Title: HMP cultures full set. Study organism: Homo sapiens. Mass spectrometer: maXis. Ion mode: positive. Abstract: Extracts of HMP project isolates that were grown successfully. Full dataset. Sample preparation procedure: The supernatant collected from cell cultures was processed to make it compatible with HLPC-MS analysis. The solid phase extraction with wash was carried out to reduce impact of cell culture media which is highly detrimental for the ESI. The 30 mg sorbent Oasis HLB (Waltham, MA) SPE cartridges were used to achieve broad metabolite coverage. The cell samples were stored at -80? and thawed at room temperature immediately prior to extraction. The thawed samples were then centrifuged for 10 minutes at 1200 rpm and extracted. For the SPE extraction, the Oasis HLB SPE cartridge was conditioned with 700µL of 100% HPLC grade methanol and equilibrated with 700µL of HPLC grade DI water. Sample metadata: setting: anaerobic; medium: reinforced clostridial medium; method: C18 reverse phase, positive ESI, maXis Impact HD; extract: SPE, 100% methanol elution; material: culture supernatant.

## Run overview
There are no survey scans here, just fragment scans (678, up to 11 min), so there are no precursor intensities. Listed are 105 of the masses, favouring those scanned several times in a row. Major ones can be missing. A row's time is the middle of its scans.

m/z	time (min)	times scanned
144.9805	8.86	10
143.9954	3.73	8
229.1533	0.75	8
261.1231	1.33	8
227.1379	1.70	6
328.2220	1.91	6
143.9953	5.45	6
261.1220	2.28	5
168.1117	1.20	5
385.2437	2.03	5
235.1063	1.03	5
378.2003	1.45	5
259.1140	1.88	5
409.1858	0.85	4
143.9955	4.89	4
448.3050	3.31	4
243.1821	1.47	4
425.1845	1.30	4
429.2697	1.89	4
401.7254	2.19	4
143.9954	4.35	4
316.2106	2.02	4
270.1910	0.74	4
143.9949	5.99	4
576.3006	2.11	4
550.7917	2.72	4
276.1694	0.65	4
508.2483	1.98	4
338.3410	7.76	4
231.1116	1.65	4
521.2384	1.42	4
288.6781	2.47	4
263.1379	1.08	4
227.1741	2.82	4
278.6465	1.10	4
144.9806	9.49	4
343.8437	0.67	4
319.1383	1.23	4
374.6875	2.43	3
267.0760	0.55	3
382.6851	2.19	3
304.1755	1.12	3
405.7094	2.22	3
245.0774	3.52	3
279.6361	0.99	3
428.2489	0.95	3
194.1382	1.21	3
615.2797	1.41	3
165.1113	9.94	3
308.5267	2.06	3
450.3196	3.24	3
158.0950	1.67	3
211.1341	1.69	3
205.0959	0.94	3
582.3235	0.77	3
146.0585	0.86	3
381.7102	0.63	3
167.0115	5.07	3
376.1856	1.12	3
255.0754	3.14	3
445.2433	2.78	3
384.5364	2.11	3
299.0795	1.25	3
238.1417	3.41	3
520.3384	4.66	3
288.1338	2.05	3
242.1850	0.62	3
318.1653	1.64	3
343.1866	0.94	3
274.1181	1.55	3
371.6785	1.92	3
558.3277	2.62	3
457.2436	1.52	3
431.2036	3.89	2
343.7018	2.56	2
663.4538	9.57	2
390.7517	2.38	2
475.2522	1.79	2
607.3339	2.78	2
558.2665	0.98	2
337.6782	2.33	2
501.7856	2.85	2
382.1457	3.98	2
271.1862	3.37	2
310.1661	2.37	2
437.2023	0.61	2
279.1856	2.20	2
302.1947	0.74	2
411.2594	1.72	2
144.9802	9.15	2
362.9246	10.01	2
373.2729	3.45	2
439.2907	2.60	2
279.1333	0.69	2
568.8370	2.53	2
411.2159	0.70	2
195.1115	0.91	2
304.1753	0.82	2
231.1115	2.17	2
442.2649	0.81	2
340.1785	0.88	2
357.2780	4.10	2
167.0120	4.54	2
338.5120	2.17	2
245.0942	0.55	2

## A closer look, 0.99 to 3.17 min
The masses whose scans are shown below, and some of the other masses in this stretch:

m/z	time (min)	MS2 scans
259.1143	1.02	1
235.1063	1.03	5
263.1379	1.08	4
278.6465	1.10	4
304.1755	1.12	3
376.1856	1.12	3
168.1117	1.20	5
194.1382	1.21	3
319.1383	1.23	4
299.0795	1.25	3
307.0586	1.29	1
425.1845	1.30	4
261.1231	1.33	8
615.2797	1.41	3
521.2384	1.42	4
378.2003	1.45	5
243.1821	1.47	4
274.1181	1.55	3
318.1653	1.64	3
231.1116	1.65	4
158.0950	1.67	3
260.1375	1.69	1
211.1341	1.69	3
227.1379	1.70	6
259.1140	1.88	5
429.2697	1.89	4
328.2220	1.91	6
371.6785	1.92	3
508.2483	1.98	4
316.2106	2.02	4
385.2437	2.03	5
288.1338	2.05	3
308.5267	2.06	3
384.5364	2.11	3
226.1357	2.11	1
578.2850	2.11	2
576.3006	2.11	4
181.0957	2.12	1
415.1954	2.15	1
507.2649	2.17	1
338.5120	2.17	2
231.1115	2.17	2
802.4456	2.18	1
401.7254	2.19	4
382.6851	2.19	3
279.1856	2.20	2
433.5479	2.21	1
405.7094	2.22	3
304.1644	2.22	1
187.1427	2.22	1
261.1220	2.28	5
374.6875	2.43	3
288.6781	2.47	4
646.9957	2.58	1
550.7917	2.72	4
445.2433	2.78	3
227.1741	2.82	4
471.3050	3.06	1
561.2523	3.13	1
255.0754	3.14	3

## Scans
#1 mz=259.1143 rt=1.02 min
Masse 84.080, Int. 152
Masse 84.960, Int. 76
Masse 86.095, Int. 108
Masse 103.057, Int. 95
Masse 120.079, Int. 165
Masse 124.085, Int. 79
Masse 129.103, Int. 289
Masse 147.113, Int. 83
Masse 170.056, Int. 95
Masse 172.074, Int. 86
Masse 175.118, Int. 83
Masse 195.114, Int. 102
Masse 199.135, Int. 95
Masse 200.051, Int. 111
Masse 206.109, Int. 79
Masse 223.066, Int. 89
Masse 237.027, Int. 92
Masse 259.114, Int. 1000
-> Low-mass fragments fit 86.095 C5H12N+, 84.080 C5H10N+. Commonly read as 86.095 (leucine or isoleucine immonium), 84.080 (lysine or pipecolate immonium), though other structures fit. No confident formula. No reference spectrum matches.

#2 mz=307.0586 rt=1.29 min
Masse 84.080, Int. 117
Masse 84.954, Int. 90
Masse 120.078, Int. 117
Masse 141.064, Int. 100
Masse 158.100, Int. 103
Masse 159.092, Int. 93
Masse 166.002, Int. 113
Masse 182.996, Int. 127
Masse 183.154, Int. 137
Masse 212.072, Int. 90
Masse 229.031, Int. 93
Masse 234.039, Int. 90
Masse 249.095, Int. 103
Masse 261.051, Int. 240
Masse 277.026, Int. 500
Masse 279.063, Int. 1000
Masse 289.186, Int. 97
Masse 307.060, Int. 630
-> Neutral losses: CO to 279.063. Low-mass fragments fit 84.080 C5H10N+. No confident formula. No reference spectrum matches.

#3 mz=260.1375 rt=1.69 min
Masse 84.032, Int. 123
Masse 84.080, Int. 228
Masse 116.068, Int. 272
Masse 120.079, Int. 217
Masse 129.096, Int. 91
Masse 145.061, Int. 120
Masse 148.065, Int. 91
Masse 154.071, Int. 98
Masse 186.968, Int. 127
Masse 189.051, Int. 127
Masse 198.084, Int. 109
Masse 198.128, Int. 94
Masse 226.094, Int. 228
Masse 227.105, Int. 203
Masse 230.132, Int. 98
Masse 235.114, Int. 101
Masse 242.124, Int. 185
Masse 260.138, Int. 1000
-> Low-mass fragments fit 84.080 C5H10N+. Commonly read as 84.080 (lysine or pipecolate immonium), though other structures fit. No confident formula. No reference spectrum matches.

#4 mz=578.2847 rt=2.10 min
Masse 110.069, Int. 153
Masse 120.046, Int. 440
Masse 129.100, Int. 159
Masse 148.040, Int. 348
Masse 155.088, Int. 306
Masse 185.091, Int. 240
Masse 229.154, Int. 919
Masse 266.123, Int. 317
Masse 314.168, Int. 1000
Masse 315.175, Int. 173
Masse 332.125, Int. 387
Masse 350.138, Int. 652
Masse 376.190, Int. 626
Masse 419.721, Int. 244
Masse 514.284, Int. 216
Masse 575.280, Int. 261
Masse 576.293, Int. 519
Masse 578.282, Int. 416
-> Likely formula C24H43N5O9S ([M+H]+, ion C24H44N5O9S+). Confidence 0.83.
Peaks:
  578.282 C24H44N5O9S+ precursor
  514.284 C23H40N5O8+ (loss of CH4OS)
  376.190 C16H30N3O5S+
  350.138 C13H24N3O6S+
  229.154 C11H21N2O3+
  185.091 C8H13N2O3+
  155.088 C9H15S+
  148.040 C8H6NO2+
Structure candidates for C24H43N5O9S [M+H]+, most likely first:
  CC(C)CC(NC(=O)C1CCCN1C(=O)C(CCS(C)=O)NC(=O)C(NC(=O)C(N)C(C)O)C(C)O)C(=O)O (in silico), p=0.07
  CCC(C)C(NC(=O)C1CCCN1C(=O)C(CCS(C)=O)NC(=O)C(NC(=O)C(N)C(C)O)C(C)O)C(=O)O (in silico), p=0.03
  none of these, p=0.90

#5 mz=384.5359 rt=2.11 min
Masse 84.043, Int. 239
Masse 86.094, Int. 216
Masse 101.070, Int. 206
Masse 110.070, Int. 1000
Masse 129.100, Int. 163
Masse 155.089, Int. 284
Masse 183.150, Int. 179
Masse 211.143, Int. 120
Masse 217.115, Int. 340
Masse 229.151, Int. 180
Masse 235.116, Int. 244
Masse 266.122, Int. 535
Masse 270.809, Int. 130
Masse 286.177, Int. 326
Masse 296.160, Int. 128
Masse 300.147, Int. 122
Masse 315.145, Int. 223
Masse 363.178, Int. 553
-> Low-mass fragments fit 101.070 C4H9N2O+. No confident formula. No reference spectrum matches.

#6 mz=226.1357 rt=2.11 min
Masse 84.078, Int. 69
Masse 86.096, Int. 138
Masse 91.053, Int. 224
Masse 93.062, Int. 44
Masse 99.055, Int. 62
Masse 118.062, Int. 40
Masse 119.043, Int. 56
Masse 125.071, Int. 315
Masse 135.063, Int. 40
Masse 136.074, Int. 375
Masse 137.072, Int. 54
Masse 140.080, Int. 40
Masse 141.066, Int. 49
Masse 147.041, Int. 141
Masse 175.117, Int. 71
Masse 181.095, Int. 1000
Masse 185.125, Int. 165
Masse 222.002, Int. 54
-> Low-mass fragments fit 86.096 C5H12N+. No confident formula. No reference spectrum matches.

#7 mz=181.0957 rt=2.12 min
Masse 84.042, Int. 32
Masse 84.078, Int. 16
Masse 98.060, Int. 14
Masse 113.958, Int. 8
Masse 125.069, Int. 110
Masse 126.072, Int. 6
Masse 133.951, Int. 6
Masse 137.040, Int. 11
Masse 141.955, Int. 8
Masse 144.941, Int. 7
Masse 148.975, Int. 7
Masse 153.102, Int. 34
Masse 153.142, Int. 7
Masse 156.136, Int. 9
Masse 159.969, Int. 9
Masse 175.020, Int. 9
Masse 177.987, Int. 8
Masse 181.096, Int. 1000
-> The ion is C9H13N2O2+. A better scan would help confirm this.

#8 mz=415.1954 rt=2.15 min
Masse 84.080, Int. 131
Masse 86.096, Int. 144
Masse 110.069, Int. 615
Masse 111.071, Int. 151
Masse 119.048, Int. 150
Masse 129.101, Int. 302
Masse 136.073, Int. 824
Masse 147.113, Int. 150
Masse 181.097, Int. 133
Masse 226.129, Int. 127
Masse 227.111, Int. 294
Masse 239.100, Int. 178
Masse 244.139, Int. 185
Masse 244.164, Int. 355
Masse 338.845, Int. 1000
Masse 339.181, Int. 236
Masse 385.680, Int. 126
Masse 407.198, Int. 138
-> Likely formula C21H26N4O5 ([M+H]+, ion C21H27N4O5+). A better scan would help confirm this. Confidence 0.74.
Peaks:
  339.181 C19H23N4O2+ (loss of C2H4O3)
  244.164 C11H22N3O3+
  227.111 C9H15N4O3+
  226.129 C11H18N2O3+•
  181.097 C9H13N2O2+
  147.113 C6H15N2O2+
  129.101 C6H13N2O+
  86.096 C5H12N+
  84.080 C5H10N+

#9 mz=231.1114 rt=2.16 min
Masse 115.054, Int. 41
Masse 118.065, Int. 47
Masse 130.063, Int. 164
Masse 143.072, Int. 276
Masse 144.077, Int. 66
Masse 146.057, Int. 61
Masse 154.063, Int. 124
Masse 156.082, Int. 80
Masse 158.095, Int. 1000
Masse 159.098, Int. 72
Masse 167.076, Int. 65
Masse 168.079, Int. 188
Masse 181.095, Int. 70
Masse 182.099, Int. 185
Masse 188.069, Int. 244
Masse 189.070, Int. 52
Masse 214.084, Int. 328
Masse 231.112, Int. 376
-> Likely Tetrahydroharman-3-carboxylic acid, CC1NC(C(=O)O)Cc2c1[nH]c1ccccc21 (C13H14N2O2, [M+H]+). Confidence 0.72. Class: Harmala alkaloids.
Peaks:
  231.112 C13H15N2O2+ precursor
  214.084 C13H12NO2+ (loss of NH3)
  188.069 C11H10NO2+ (loss of C2H5N)
  158.095 C11H12N+ (loss of C2H3NO2)
  143.072 C10H9N+•
  118.065 C8H8N+
  115.054 C9H7+
Structure candidates for C13H14N2O2 [M+H]+, most likely first:
  Tetrahydroharman-3-carboxylic acid, CC1NC(C(=O)O)Cc2c1[nH]c1ccccc21, p=0.72
  none of these, p=0.28

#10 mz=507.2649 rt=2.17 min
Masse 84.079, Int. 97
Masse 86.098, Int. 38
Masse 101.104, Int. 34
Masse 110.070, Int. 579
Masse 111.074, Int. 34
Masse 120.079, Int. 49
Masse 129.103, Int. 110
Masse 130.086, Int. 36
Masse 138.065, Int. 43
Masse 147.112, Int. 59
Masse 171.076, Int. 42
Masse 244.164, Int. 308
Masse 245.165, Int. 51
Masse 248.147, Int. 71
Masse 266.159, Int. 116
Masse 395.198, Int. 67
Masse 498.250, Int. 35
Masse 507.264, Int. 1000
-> Low-mass fragments fit 147.112 C6H15N2O2+, 129.103 C6H13N2O+. No confident formula. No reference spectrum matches.

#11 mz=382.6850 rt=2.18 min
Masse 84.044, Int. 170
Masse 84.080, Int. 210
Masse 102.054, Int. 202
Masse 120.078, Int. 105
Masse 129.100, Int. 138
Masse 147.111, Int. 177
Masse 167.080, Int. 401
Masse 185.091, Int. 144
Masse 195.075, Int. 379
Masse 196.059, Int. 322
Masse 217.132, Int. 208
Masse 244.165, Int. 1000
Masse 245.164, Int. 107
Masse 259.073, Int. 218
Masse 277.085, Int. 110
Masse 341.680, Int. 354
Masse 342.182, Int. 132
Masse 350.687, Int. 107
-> Low-mass fragments fit 147.111 C6H15N2O2+, 102.054 C4H8NO2+, 84.080 C5H10N+. Commonly read as 84.080 (lysine or pipecolate immonium), though other structures fit. No confident formula. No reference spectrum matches.

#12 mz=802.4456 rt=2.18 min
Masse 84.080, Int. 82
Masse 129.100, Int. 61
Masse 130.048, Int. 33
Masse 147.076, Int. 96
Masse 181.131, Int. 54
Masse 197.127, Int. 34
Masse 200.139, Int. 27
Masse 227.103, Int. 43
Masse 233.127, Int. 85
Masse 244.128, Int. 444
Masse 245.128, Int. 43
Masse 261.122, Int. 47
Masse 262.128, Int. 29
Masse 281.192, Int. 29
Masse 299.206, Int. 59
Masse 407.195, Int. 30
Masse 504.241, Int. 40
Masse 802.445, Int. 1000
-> [M+H]+ of C38H59N9O10; a weak lead is CC(NC(=O)C(N)CCCCN)C(=O)NC(C(=O)N1CCCC1C(=O)NC(Cc1ccc(O)cc1)C(=O)N1CCCC1C(=O)NC(CCC(N)=O)C(=O)O)C(C)C or something close to it. Confidence 0.55. Class: Carboxylic acids and derivatives.
Peaks:
  802.445 C38H60N9O10+ precursor
  299.206 C14H27N4O3+
  281.192 C9H25N6O4+
  261.122 C14H17N2O3+
  245.128 C14H17N2O2+
  233.127 C13H17N2O2+
  200.139 C9H18N3O2+
  197.127 C10H17N2O2+
  181.131 C8H15N5+•
  147.076 C5H11N2O3+
  84.080 C5H10N+

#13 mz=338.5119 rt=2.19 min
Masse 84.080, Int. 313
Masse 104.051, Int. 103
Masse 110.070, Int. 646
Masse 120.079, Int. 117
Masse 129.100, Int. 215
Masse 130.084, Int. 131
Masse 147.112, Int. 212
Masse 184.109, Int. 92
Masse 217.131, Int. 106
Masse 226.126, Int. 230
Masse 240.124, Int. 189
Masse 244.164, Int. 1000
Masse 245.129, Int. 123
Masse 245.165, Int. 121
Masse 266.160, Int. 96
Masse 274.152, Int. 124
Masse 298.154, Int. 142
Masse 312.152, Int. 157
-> Low-mass fragments fit 84.080 C5H10N+. Commonly read as 84.080 (lysine or pipecolate immonium), though other structures fit. No confident formula. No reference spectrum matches.

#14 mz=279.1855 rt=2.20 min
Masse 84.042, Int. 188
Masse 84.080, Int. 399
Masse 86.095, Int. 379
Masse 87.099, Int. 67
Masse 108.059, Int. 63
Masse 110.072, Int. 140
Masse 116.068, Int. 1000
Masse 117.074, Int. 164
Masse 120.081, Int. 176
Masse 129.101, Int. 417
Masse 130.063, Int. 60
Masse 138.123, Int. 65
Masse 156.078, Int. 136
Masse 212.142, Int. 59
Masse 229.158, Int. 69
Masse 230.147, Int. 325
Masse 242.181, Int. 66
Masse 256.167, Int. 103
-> Tentative composition C19H23N2+. A better scan would help confirm this. Much of the strong signal is not assigned to this ion.

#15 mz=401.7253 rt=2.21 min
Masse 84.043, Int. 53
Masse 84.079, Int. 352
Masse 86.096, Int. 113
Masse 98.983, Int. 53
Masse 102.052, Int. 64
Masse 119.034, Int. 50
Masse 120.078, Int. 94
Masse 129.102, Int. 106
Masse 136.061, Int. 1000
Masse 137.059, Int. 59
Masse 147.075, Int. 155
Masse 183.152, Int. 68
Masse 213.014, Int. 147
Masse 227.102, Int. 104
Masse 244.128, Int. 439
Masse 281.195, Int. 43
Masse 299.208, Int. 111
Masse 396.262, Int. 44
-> Low-mass fragments fit 147.075 C5H11N2O3+, 86.096 C5H12N+, 84.079 C5H10N+. Commonly read as 84.079 (lysine or pipecolate immonium), though other structures fit. No confident formula. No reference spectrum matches.

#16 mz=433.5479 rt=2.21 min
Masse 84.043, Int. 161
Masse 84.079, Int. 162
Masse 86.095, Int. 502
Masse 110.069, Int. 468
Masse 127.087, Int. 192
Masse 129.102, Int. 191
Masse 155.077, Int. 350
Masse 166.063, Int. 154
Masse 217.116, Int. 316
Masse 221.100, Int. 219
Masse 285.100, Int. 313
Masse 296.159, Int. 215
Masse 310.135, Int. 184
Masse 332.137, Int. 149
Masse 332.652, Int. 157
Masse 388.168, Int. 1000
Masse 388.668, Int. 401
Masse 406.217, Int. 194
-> Low-mass fragments fit 127.087 C6H11N2O+, 86.095 C5H12N+. Commonly read as 86.095 (leucine or isoleucine immonium), though other structures fit. No confident formula. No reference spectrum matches.

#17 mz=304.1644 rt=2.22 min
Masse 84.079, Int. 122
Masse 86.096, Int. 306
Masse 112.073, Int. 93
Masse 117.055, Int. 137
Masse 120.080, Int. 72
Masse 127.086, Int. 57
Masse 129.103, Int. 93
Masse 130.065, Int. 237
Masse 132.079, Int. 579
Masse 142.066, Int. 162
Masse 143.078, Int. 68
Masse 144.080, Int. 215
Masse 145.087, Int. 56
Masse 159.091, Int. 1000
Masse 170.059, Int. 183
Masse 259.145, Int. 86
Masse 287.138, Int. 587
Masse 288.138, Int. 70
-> [M+H]+ of C16H21N3O3; a weak lead is tryptophylvaline, CC(C)C(NC(=O)C(N)Cc1c[nH]c2ccccc12)C(=O)O or something close to it. Confidence 0.53. Class: Carboxylic acids and derivatives.
Peaks:
  287.138 C16H19N2O3+ (loss of NH3)
  259.145 C15H19N2O2+ (loss of CH3NO)
  170.059 C11H8NO+
  159.091 C10H11N2+
  144.080 C10H10N+
  142.066 C10H8N+
  130.065 C9H8N+
  127.086 C6H11N2O+
  117.055 C5H9O3+
  86.096 C5H12N+

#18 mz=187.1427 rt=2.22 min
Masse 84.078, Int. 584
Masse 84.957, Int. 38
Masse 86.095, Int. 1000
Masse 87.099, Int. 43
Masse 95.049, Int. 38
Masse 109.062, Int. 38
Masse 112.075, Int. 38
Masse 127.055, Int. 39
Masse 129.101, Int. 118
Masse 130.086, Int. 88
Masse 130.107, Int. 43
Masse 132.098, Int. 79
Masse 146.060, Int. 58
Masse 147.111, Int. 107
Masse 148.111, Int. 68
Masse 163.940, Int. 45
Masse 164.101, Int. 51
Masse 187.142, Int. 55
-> Likely formula C9H18N2O2 ([M+H]+, ion C9H19N2O2+). A better scan would help confirm this. Confidence 0.70.
Peaks:
  187.142 C9H19N2O2+ precursor
  130.086 C6H12NO2+ (loss of C3H7N)
  129.101 C6H13N2O+ (loss of C3H6O)
  86.095 C5H12N+

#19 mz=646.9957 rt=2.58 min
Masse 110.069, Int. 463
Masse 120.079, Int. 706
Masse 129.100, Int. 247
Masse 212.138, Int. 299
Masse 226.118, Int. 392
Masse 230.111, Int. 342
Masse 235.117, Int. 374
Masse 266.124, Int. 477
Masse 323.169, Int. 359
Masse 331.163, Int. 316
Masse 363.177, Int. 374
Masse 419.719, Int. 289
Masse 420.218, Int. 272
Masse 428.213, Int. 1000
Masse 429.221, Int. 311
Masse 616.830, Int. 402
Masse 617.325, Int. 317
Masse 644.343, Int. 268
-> No confident formula. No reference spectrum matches.

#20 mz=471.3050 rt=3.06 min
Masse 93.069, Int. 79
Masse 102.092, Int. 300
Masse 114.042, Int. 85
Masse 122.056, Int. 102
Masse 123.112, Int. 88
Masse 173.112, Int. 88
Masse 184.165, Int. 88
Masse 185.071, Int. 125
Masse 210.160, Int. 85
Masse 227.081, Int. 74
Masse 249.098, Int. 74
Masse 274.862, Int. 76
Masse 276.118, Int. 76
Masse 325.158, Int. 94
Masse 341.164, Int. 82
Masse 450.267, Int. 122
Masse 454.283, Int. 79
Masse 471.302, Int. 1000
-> Low-mass fragments fit 102.092 C5H12NO+, 93.069 C7H9+. No confident formula. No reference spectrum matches.

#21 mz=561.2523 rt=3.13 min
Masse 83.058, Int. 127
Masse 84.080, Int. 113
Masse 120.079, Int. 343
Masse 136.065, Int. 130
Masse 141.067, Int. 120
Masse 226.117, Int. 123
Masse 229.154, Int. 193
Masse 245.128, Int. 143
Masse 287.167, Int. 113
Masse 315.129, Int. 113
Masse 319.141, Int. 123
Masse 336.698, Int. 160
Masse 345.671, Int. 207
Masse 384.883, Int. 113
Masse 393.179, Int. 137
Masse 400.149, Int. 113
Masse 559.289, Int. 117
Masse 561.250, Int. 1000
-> Low-mass fragments fit 84.080 C5H10N+. Commonly read as 84.080 (lysine or pipecolate immonium), though other structures fit. No confident formula. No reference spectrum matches.

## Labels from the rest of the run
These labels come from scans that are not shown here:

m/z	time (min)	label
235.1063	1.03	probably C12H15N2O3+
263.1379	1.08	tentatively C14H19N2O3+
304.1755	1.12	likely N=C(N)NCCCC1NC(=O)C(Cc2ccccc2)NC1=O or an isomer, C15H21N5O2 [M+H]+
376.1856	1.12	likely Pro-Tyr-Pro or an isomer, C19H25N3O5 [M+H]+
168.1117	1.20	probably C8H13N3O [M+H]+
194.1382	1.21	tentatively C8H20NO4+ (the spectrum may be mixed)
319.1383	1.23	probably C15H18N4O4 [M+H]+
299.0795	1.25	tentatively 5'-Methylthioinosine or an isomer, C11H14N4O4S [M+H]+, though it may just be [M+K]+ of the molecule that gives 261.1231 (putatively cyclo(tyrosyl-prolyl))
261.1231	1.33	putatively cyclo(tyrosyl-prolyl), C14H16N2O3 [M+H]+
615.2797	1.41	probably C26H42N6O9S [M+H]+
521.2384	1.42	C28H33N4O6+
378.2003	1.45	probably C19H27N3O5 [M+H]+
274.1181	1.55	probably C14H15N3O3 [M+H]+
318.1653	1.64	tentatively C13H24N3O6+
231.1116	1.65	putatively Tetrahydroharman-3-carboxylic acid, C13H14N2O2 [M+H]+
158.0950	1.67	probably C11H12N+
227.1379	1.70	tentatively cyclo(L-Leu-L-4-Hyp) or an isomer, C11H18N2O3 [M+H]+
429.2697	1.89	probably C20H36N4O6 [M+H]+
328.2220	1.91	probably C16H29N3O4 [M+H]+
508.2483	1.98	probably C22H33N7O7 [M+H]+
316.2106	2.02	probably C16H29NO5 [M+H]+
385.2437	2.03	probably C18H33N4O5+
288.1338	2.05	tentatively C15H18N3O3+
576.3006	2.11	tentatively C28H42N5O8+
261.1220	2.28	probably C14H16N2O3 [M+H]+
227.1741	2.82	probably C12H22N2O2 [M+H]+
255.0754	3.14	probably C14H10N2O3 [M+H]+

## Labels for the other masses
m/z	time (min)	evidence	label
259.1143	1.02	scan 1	not assigned
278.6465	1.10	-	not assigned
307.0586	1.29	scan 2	not assigned
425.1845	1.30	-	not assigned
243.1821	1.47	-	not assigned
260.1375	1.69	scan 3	not assigned
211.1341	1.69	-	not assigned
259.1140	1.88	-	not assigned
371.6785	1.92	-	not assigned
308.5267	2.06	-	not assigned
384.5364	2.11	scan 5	not assigned
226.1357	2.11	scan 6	not assigned
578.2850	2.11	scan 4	probably C24H43N5O9S [M+H]+
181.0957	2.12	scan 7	probably C9H13N2O2+
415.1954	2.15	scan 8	probably C21H26N4O5 [M+H]+
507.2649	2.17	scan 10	not assigned
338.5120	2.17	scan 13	not assigned
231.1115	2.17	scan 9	likely Tetrahydroharman-3-carboxylic acid, C13H14N2O2 [M+H]+
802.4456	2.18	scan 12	tentatively CC(NC(=O)C(N)CCCCN)C(=O)NC(C(=O)N1CCCC1C(=O)NC(Cc1ccc(O)cc1)C(=O)N1CCCC1C(=O)NC(CCC(N)=O)C(=O)O)C(C)C or an isomer, C38H59N9O10 [M+H]+
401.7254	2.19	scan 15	not assigned
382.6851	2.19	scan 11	not assigned
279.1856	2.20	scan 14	tentatively C19H23N2+ (the spectrum may be mixed)
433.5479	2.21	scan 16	not assigned
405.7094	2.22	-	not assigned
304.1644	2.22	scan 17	tentatively tryptophylvaline or an isomer, C16H21N3O3 [M+H]+
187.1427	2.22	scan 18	probably C9H18N2O2 [M+H]+
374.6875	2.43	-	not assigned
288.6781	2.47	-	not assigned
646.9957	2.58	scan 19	not assigned
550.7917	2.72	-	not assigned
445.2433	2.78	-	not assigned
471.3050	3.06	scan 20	not assigned
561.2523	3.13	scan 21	not assigned